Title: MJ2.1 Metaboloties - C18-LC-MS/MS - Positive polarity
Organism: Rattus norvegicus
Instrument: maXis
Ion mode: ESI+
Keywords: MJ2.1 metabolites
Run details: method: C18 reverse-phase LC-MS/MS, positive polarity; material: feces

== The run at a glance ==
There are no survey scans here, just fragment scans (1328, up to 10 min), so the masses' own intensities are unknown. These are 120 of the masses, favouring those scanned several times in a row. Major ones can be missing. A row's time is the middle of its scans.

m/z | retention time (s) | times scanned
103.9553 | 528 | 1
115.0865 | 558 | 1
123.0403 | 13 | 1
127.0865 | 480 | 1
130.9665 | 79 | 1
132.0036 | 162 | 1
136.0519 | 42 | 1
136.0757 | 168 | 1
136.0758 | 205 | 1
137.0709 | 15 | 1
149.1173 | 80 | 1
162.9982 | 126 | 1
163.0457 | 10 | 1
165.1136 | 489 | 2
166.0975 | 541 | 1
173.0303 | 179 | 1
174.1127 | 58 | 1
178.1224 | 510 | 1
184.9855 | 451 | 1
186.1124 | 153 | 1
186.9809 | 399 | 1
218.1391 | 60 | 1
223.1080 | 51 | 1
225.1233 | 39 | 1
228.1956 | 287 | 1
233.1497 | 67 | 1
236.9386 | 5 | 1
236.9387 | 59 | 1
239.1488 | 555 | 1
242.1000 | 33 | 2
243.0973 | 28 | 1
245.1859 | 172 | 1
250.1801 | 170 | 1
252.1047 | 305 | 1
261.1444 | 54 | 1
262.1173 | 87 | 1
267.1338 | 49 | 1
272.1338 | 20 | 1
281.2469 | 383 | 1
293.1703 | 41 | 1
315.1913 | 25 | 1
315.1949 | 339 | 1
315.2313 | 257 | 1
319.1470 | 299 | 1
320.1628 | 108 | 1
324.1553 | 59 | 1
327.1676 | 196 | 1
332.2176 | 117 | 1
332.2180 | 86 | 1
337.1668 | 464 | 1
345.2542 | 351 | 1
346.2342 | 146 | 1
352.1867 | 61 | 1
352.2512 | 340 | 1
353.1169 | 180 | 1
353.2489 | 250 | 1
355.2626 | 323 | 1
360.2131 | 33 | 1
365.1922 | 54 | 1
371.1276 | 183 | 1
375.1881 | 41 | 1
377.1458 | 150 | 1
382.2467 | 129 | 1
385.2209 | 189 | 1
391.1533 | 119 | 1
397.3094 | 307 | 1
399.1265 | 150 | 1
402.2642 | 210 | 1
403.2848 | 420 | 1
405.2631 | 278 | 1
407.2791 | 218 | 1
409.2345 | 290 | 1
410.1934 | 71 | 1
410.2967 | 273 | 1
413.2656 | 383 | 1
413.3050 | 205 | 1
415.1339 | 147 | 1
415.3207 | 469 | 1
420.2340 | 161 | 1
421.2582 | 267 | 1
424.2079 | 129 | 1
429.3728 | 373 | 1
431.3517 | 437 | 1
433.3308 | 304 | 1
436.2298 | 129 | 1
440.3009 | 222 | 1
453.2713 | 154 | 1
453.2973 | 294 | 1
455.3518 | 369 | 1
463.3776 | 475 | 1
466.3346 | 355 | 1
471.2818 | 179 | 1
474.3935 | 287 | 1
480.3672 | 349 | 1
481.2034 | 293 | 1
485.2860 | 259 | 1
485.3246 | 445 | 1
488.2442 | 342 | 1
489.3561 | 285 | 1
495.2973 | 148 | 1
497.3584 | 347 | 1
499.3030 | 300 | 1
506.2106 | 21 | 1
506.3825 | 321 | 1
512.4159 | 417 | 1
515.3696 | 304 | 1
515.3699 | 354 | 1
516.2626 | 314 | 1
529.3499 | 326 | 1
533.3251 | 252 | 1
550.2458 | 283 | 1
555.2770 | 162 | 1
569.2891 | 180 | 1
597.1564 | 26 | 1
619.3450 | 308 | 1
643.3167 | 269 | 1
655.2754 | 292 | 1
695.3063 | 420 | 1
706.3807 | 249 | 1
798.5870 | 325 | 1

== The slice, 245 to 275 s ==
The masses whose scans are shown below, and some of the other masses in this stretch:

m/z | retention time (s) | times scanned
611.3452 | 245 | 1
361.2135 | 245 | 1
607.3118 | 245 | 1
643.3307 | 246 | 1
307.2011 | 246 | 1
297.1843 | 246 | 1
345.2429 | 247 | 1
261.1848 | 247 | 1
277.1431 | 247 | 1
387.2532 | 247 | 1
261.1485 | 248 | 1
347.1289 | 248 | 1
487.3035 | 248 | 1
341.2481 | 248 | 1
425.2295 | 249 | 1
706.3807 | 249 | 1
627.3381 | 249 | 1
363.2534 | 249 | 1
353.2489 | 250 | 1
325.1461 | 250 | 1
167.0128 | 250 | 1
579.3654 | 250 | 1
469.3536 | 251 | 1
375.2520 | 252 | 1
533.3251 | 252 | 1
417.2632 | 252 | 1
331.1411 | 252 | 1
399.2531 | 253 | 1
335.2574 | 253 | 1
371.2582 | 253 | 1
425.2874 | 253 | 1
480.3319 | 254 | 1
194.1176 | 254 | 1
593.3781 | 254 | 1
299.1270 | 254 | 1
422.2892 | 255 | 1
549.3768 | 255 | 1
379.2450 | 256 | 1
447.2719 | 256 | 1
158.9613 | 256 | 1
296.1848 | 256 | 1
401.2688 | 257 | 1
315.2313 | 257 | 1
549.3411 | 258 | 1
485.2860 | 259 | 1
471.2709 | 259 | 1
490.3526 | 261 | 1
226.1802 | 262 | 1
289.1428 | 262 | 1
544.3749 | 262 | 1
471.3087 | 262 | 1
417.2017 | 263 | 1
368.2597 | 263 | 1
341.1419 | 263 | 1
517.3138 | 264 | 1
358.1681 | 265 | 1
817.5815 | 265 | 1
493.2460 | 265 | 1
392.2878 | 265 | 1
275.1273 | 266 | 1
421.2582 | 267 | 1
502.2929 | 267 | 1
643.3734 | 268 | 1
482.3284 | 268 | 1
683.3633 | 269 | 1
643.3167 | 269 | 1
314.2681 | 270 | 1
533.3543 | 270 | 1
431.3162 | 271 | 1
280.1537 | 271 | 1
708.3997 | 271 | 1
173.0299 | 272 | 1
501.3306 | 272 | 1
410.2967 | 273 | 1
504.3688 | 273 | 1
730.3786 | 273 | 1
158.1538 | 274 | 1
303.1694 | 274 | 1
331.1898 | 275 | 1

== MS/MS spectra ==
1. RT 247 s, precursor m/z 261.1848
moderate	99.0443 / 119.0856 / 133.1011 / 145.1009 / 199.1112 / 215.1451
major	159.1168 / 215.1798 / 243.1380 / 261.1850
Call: C17H25O2+; most likely C17H24O2 as [M+H]+. No structure assigned.
Peak formulas, by exact mass: 261.1850 C17H25O2+ (precursor); 215.1798 C16H23+ (loss of CH2O2); 199.1112 C14H15O+; 159.1168 C12H15+; 145.1009 C11H13+; 133.1011 C10H13+; 119.0856 C9H11+; 99.0443 C5H7O2+

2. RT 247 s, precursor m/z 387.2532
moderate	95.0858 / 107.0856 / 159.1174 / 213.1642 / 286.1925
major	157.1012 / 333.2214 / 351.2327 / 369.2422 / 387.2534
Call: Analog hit: Gitoxigenin | CC12CCC(O)CC1CCC1C2CCC2(C)C(C3=CC(=O)OC3)C(O)CC12O | [M+H-H2O]+ | delta +14.0157 | +CH2. Ion formula C24H35O4+. The formula is firmer than the structure.
Peak formulas, by exact mass: 387.2534 C24H35O4+ (precursor); 369.2422 C24H33O3+ (loss of H2O); 351.2327 C24H31O2+ (loss of 2 H2O); 333.2214 C24H29O+ (loss of 3 H2O); 213.1642 C16H21+; 159.1174 C12H15+; 157.1012 C12H13+; 107.0856 C8H11+; 95.0858 C7H11+

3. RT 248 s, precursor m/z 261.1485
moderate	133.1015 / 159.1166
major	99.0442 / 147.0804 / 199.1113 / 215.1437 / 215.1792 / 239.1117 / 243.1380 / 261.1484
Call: C16H21O3+; most likely C16H20O3 as [M+H]+. No structure assigned.
Peak formulas, by exact mass: 261.1484 C16H21O3+ (precursor); 243.1380 C16H19O2+ (loss of H2O); 215.1437 C15H19O+ (loss of CH2O2); 199.1113 C14H15O+ (loss of C2H6O2); 159.1166 C12H15+; 147.0804 C10H11O+; 133.1015 C10H13+; 99.0442 C5H7O2+
Possible structures (probability): CC(O)C=CC1C=CC(=O)C1=CCCCCCC(=O)O as [M+H-H2O]+ (0.06); CC=CCC1C=CC(=O)C1=CCC1CCCC(=O)O1 as [M+H]+ (0.05); none of these (0.89)

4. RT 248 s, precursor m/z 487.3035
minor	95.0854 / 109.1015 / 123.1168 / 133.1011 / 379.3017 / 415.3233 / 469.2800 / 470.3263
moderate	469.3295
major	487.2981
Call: Small ions: 133.1011 C10H13+, 123.1168 C9H15+, 109.1015 C8H13+, 95.0854 C7H11+.

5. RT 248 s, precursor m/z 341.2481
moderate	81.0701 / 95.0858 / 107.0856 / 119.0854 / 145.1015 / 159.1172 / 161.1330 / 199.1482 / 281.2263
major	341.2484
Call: Losses from the precursor: C2H4O2 to 281.2263. Small ions: 161.1330 C12H17+, 159.1172 C12H15+, 145.1015 C11H13+, 119.0854 C9H11+, 107.0856 C8H11+, 95.0858 C7H11+, 81.0701 C6H9+.

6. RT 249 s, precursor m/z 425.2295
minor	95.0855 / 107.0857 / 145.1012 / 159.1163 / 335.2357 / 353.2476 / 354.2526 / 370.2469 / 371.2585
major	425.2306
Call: Tentatively Dehydrocholic acid, CC(CCC(=O)O)C1CCC2C3C(=O)CC4CC(=O)CCC4(C)C3CC(=O)C12C or a related isomer (C24H34O5, [M+Na]+).
Peak formulas, by exact mass: 425.2306 C24H34NaO5+ (precursor); 159.1163 C12H15+; 145.1012 C11H13+; 107.0857 C8H11+; 95.0855 C7H11+
Possible structures for C24H34O5 [M+Na]+ (probability): Dehydrocholic acid, CC(CCC(=O)O)C1CCC2C3C(=O)CC4CC(=O)CCC4(C)C3CC(=O)C12C (0.11); Telocinobufagin, CC12CCC(O)CC1(O)CCC1C2CCC2(C)C(c3ccc(=O)oc3)CCC12O (0.08); Gamabufotalin, CC12CCC(O)CC1CCC1C2C(O)CC2(C)C(c3ccc(=O)oc3)CCC12O (0.08); 12alpha-hydroxybufalin, CC12CCC(O)CC1CCC1C2CC(O)C2(C)C(c3ccc(=O)oc3)CCC12O (0.06); Bufogenin B, CC12CCC(O)CC1CCC1C2CCC2(C)C(c3ccc(=O)oc3)C(O)CC12O (0.05); none of these (0.62)

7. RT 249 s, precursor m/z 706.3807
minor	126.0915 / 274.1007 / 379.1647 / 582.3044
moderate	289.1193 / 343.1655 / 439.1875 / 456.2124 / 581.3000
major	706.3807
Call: Not annotated.

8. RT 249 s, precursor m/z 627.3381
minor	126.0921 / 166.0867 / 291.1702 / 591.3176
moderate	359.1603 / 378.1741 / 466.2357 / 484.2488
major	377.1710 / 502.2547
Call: Best ion formula, uncertain: C33H47N4O8+.
Peak formulas, by exact mass: 591.3176 C33H43N4O6+ (loss of 2 H2O); 502.2547 C26H36N3O7+; 484.2488 C31H34NO4+; 377.1710 C19H25N2O6+; 359.1603 C19H23N2O5+; 291.1702 C16H23N2O3+; 166.0867 C9H12NO2+; 126.0921 C7H12NO+

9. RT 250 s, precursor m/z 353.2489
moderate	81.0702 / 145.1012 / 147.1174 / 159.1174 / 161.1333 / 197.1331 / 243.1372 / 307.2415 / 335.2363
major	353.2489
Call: Best ion formula, uncertain: C24H33O2+. Possibly formed in the source.
Peak formulas, by exact mass: 353.2489 C24H33O2+ (precursor); 335.2363 C24H31O+ (loss of H2O); 307.2415 C23H31+ (loss of CH2O2); 243.1372 C16H19O2+; 197.1331 C15H17+; 161.1333 C12H17+; 159.1174 C12H15+; 147.1174 C11H15+; 145.1012 C11H13+; 81.0702 C6H9+

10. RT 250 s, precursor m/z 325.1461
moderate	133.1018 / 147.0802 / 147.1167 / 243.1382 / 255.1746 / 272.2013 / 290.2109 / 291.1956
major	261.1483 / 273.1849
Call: Small ions: 147.1167 C11H15+, 133.1018 C10H13+.

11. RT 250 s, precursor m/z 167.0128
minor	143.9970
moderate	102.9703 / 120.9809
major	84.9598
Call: Reads as inorganic or metal-containing ion.

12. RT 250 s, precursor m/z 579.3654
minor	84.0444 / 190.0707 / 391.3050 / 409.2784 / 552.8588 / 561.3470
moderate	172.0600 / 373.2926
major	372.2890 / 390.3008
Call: Small ions: 84.0444 C4H6NO+. Formula candidates: C31H51N2O8+ 0.10.

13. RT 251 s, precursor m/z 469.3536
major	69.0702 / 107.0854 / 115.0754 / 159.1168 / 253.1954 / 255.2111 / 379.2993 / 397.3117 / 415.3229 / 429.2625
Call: C27H49O6+; most likely C27H48O6 as [M+H]+. No structure assigned. Class: Steroids and steroid derivatives.
Peak formulas, by exact mass: 415.3229 C27H43O3+ (loss of 3 H2O); 397.3117 C27H41O2+; 379.2993 C27H39O+; 255.2111 C19H27+; 253.1954 C19H25+; 159.1168 C12H15+; 115.0754 C6H11O2+; 107.0854 C8H11+; 69.0702 C5H9+

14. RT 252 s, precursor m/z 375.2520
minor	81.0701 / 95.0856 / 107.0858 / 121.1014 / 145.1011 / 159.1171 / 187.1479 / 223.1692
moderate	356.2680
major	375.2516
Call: C23H35O4+; most likely C23H34O4 as [M+H]+. No structure assigned.
Peak formulas, by exact mass: 375.2516 C23H35O4+ (precursor); 223.1692 C14H23O2+; 187.1479 C14H19+; 159.1171 C12H15+; 145.1011 C11H13+; 121.1014 C9H13+; 107.0858 C8H11+; 95.0856 C7H11+; 81.0701 C6H9+
Possible structures for C23H34O4 [M+H]+ (probability): CC(=O)OC1=CCC2C3CCC4CC(OC(C)=O)CCC4(C)C3CCC12C (0.25); none of these (0.75)

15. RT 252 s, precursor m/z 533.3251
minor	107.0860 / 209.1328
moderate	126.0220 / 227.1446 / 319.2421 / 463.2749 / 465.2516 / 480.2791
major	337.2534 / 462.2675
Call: Level 3: C26H45NO7S | [M+NH4]+ | Taurocholic acid or isomer | CC(CCC(O)=NCCS(=O)(=O)O)C1CCC2C3C(O)CC4CC(O)CCC4(C)C3CC(O)C12C.
Peak formulas, by exact mass: 480.2791 C26H42NO5S+ (loss of 2 H2O + NH3); 462.2675 C26H40NO4S+; 126.0220 C2H8NO3S+

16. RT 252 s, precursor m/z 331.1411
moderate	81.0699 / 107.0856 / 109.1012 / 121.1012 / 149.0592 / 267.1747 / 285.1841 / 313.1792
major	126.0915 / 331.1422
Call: Small ions: 126.0915 C7H12NO+, 121.1012 C9H13+, 109.1012 C8H13+, 107.0856 C8H11+, 81.0699 C6H9+.

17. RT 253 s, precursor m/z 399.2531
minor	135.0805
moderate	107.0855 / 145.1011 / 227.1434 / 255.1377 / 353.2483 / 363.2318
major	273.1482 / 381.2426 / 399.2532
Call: Ion formula C25H35O4+; adduct and structure open. Class: Prenol lipids.
Peak formulas, by exact mass: 399.2532 C25H35O4+ (precursor); 381.2426 C25H33O3+ (loss of H2O); 363.2318 C25H31O2+ (loss of 2 H2O); 353.2483 C24H33O2+ (loss of CH2O2); 273.1482 C17H21O3+; 255.1377 C17H19O2+; 227.1434 C16H19O+; 145.1011 C11H13+; 135.0805 C9H11O+; 107.0855 C8H11+

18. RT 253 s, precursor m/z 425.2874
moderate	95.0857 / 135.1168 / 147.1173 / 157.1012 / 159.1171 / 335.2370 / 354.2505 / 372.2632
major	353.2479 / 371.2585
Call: C24H41O6+; most likely C24H40O6 as [M+H]+. No structure assigned. Class: Steroids and steroid derivatives.
Peak formulas, by exact mass: 371.2585 C24H35O3+ (loss of 3 H2O); 353.2479 C24H33O2+; 335.2370 C24H31O+; 159.1171 C12H15+; 157.1012 C12H13+; 147.1173 C11H15+; 135.1168 C10H15+; 95.0857 C7H11+
Possible structures for C24H40O6 [M+H]+ (probability): CC(CCC(=O)O)C1CCC2C3C(O)C(O)C4CC(O)CCC4(C)C3CC(O)C12C (0.17); CC(CCC(=O)O)C1(O)CCC2C3C(O)CC4CC(O)CCC4(C)C3CC(O)C21C (0.12); CC(CCC(=O)O)C1C(O)CC2C3C(O)CC4CC(O)CCC4(C)C3CC(O)C21C (0.08); 1beta-Hydroxycholic acid, CC(CCC(=O)O)C1CCC2C3C(O)CC4CC(O)CC(O)C4(C)C3CC(O)C12C (0.08); none of these (0.55)

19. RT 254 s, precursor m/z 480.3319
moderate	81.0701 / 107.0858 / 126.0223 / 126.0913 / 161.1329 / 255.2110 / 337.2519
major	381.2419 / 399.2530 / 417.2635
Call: C27H46NO6+; most likely C27H42O6 as [M+NH4]+. No structure assigned.
Peak formulas, by exact mass: 417.2635 C25H37O5+; 399.2530 C25H35O4+; 381.2419 C25H33O3+; 337.2519 C24H33O+; 255.2110 C19H27+; 161.1329 C12H17+; 107.0858 C8H11+; 81.0701 C6H9+

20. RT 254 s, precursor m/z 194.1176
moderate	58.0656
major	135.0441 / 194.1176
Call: Tentatively (4-carboxyphenyl)methyl-trimethylazanium, C[N+](C)(C)Cc1ccc(C(=O)O)cc1 (C11H16NO2, [M]+).
Peak formulas, by exact mass: 194.1176 C11H16NO2+ (precursor); 135.0441 C8H7O2+ (loss of C3H9N); 58.0656 C3H8N+
Possible structures for C11H16NO2 [M]+ (probability): (4-carboxyphenyl)methyl-trimethylazanium, C[N+](C)(C)Cc1ccc(C(=O)O)cc1 (0.57); (3-carboxyphenyl)methyl-trimethylazanium, C[N+](C)(C)Cc1cccc(C(=O)O)c1 (0.06); none of these (0.37)

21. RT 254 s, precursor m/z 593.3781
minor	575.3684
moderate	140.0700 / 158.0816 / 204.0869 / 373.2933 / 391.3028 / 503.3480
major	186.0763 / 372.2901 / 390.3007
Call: Losses from the precursor: C8H13NO5 to 390.3007. Small ions: 158.0816 C7H12NO3+.

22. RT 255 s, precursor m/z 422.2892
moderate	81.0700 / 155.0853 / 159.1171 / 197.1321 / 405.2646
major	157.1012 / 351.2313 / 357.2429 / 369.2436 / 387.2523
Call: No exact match. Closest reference: Dehydrocholic acid, CC(CCC(=O)O)C1CCC2C3C(=O)CC4CC(=O)CCC4(C)C3CC(=O)C12C ([M+NH4]+ 420.2744), shifted by +2.0157 (+H2). Formula C24H36O5, [M+NH4]+. Treat the relationship as a lead only.
Peak formulas, by exact mass: 405.2646 C24H37O5+ (loss of NH3); 387.2523 C24H35O4+ (loss of H2O + NH3); 369.2436 C24H33O3+ (loss of 2 H2O + NH3); 351.2313 C24H31O2+; 197.1321 C15H17+; 159.1171 C12H15+; 157.1012 C12H13+; 155.0853 C12H11+; 81.0700 C6H9+

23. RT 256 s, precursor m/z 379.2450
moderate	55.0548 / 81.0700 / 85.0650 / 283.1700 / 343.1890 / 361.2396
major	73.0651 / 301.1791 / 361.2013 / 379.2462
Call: Small ions: 85.0650 C5H9O+, 81.0700 C6H9+, 73.0651 C4H9O+, 55.0548 C4H7+.

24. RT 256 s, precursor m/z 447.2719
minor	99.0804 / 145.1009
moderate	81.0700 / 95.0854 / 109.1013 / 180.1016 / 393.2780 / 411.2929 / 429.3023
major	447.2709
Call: C24H40NaO6+; most likely C24H40O6 as [M+Na]+. No structure assigned. Class: Steroids and steroid derivatives.
Peak formulas, by exact mass: 447.2709 C24H40NaO6+ (precursor); 145.1009 C11H13+; 109.1013 C8H13+; 99.0804 C6H11O+; 95.0854 C7H11+; 81.0700 C6H9+

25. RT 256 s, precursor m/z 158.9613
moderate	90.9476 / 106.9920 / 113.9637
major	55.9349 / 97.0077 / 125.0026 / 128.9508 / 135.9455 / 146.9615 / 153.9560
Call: Reads as salt cluster ion.

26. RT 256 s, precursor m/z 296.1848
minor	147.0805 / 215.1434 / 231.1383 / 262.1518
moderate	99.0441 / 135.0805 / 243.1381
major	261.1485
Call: Best ion formula, uncertain: C16H26NO4+.
Peak formulas, by exact mass: 261.1485 C16H21O3+ (loss of H2O + NH3); 243.1381 C16H19O2+ (loss of 2 H2O + NH3); 231.1383 C15H19O2+; 215.1434 C15H19O+; 147.0805 C10H11O+; 135.0805 C9H11O+; 99.0441 C5H7O2+

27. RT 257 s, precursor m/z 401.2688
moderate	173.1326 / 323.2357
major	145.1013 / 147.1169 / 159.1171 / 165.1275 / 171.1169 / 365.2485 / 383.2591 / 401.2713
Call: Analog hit: 9-acetyl-17-hydroxy-10,14-dimethyl-20-oxahexacyclo[11.9.0.0<2,10>.0<4,9>.0<14, 19>.0<19,21>]docosane | CC(=O)C12CCCCC1CC1C3CC4OC45CC(O)CCC5(C)C3CCC12C | [M+H]+ | delta +13.9793 | +O -H2. So [M+H]+ of C25H36O4. Treat the relationship as a lead only.
Peak formulas, by exact mass: 401.2713 C25H37O4+ (precursor); 383.2591 C25H35O3+ (loss of H2O); 365.2485 C25H33O2+ (loss of 2 H2O); 323.2357 C23H31O+ (loss of C2H6O3); 173.1326 C13H17+; 171.1169 C13H15+; 159.1171 C12H15+; 147.1169 C11H15+; 145.1013 C11H13+

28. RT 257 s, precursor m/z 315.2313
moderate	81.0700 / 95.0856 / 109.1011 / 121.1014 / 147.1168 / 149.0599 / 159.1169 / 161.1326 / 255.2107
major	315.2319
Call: Ion formula C21H31O2+; adduct and structure open.
Peak formulas, by exact mass: 315.2319 C21H31O2+ (precursor); 255.2107 C19H27+ (loss of C2H4O2); 161.1326 C12H17+; 159.1169 C12H15+; 149.0599 C9H9O2+; 147.1168 C11H15+; 121.1014 C9H13+; 109.1011 C8H13+; 95.0856 C7H11+; 81.0700 C6H9+

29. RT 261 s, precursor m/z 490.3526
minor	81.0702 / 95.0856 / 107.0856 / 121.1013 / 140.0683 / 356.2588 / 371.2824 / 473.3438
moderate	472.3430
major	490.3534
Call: Ion formula C29H48NO5+; adduct and structure open.
Peak formulas, by exact mass: 490.3534 C29H48NO5+ (precursor); 472.3430 C29H46NO4+ (loss of H2O); 371.2824 C24H37NO2+•; 356.2588 C23H34NO2+; 121.1013 C9H13+; 107.0856 C8H11+; 95.0856 C7H11+; 81.0702 C6H9+

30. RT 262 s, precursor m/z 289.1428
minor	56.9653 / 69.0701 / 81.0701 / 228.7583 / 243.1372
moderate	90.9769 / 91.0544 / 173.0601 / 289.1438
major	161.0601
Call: Ion formula C17H21O4+; adduct and structure open.
Peak formulas, by exact mass: 289.1438 C17H21O4+ (precursor); 243.1372 C16H19O2+ (loss of CH2O2); 173.0601 C11H9O2+; 161.0601 C10H9O2+; 91.0544 C7H7+; 81.0701 C6H9+; 69.0701 C5H9+

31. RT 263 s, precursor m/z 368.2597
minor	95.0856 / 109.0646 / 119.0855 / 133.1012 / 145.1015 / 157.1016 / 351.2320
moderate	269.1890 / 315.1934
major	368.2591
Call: Small ions: 157.1016 C12H13+, 145.1015 C11H13+, 133.1012 C10H13+, 119.0855 C9H11+, 95.0856 C7H11+.

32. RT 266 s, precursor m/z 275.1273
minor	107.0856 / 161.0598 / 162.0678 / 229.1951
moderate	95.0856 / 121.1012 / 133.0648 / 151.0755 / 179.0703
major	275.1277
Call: Ion formula C16H19O4+; adduct and structure open.
Peak formulas, by exact mass: 275.1277 C16H19O4+ (precursor); 179.0703 C10H11O3+ (loss of C6H8O); 162.0678 C10H10O2+•; 161.0598 C10H9O2+; 151.0755 C9H11O2+; 133.0648 C9H9O+; 121.1012 C9H13+; 107.0856 C8H11+; 95.0856 C7H11+

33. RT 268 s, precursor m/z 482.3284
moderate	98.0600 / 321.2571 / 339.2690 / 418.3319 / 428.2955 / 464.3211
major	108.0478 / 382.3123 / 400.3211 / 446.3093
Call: C27H48NO4S+; most likely C27H47NO4S as [M+H]+. No structure assigned. Class: Steroids and steroid derivatives.
Peak formulas, by exact mass: 464.3211 C27H46NO3S+ (loss of H2O); 446.3093 C27H44NO2S+ (loss of 2 H2O); 418.3319 C26H44NO3+ (loss of CH4OS); 400.3211 C26H42NO2+; 339.2690 C24H35O+; 321.2571 C24H33+; 108.0478 C3H10NOS+; 98.0600 C5H8NO+
Possible structures for C27H47NO4S [M+H]+ (probability): CC(CCC(=O)NCCS(C)=O)C1CCC2C3C(O)CC4CC(O)CCC4(C)C3CCC12C (0.27); CC(CCC(=O)NCCS(C)=O)C1CCC2C3CCC4CC(O)CCC4(C)C3CC(O)C12C (0.11); CC(CCC(=O)NCCS(C)=O)C1CCC2C3CC(O)C4CC(O)CCC4(C)C3CCC12C (in silico) (0.06); none of these (0.56)

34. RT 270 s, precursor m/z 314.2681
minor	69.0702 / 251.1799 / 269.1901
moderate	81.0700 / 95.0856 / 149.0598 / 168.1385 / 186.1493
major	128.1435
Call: Ion formula C18H36NO3+; adduct and structure open.
Peak formulas, by exact mass: 186.1493 C10H20NO2+; 168.1385 C10H18NO+; 128.1435 C8H18N+; 95.0856 C7H11+; 81.0700 C6H9+; 69.0702 C5H9+

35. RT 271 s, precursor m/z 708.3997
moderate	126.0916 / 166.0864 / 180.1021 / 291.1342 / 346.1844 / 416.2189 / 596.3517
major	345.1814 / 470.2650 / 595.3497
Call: Small ions: 126.0916 C7H12NO+.

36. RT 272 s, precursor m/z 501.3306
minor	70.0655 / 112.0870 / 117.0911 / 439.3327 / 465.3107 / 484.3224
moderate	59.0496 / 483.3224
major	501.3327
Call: Ion formula C29H45N2O5+; adduct and structure open.
Peak formulas, by exact mass: 501.3327 C29H45N2O5+ (precursor); 483.3224 C29H43N2O4+ (loss of H2O); 465.3107 C29H41N2O3+ (loss of 2 H2O); 439.3327 C28H43N2O2+ (loss of CH2O3); 117.0911 C6H13O2+; 70.0655 C4H8N+; 59.0496 C3H7O+

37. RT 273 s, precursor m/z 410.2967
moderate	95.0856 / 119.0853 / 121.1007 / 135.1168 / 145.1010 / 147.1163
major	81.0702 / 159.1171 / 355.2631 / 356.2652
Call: Losses from the precursor: 3 H2O to 356.2652. Small ions: 159.1171 C12H15+, 147.1163 C11H15+, 145.1010 C11H13+, 135.1168 C10H15+, 121.1007 C9H13+, 119.0853 C9H11+, 95.0856 C7H11+, 81.0702 C6H9+.

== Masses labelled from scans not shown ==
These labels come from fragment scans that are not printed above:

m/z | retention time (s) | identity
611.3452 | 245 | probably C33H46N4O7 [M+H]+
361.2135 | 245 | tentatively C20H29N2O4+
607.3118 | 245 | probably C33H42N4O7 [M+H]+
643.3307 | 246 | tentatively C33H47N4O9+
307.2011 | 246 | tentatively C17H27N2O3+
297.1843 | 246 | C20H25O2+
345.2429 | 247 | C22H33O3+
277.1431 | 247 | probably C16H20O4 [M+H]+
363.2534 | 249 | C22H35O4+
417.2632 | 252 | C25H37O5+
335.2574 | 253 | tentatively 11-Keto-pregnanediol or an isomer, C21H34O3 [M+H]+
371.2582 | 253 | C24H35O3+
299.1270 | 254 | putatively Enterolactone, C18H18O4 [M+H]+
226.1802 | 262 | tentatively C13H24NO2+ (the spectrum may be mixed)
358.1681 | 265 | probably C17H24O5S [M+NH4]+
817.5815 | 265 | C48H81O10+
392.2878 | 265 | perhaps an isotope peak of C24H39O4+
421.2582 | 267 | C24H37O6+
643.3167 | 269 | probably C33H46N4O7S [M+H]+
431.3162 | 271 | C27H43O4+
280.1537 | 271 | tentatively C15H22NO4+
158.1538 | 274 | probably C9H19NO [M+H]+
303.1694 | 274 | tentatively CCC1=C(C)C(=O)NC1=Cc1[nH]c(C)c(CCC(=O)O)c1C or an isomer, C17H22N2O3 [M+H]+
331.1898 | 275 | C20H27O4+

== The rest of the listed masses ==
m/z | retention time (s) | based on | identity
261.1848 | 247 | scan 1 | probably C17H24O2 [M+H]+
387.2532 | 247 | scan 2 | C24H35O4+
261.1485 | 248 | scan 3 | probably C16H20O3 [M+H]+
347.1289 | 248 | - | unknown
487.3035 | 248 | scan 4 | unknown
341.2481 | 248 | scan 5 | unknown
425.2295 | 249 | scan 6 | tentatively Dehydrocholic acid or an isomer, C24H34O5 [M+Na]+
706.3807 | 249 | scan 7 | unknown
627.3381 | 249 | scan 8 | tentatively C33H47N4O8+
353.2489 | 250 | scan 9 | tentatively C24H33O2+
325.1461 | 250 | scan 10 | unknown
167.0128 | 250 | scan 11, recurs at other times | probably an inorganic or metal-containing ion (perhaps background, or a peak's tail)
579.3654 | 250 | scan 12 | unknown
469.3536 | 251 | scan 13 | probably C27H48O6 [M+H]+
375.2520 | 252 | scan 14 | probably C23H34O4 [M+H]+
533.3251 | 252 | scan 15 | tentatively Taurocholic acid or an isomer, C26H45NO7S [M+NH4]+
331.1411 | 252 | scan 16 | unknown
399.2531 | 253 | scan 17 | C25H35O4+
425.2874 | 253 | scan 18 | probably C24H40O6 [M+H]+
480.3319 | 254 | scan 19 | probably C27H42O6 [M+NH4]+
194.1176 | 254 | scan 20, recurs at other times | tentatively (4-carboxyphenyl)methyl-trimethylazanium, C11H16NO2 [M]+, usually a lab contaminant (perhaps background, or a peak's tail)
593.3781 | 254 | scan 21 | unknown
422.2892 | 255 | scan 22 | probably C24H36O5 [M+NH4]+
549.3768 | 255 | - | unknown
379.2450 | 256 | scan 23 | unknown
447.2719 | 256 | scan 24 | probably C24H40O6 [M+Na]+
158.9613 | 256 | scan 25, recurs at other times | probably a salt cluster ion (perhaps background, or a peak's tail)
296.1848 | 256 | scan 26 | tentatively C16H26NO4+
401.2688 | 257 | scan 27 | probably C25H36O4 [M+H]+
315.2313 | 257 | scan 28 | C21H31O2+
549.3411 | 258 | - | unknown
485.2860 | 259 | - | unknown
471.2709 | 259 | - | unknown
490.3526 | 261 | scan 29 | C29H48NO5+
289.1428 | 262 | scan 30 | C17H21O4+
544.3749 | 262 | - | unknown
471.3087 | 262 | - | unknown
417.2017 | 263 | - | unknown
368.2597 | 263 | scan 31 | unknown
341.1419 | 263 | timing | probably [M+H]+ of the molecule that gives 358.1681 (C17H24O5S)
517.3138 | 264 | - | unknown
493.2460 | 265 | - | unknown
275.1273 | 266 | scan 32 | C16H19O4+
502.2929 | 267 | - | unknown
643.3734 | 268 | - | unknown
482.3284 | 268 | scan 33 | probably C27H47NO4S [M+H]+
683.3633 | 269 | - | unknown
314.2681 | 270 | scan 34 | C18H36NO3+
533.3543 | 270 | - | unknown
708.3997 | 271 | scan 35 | unknown
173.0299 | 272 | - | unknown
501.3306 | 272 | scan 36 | C29H45N2O5+
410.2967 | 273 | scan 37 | unknown
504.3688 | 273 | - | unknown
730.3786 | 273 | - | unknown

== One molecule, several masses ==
- At 265 s, 2 masses probably come from one molecule, C17H24O5S: 358.1681 [M+NH4]+ and 341.1419 [M+H]+.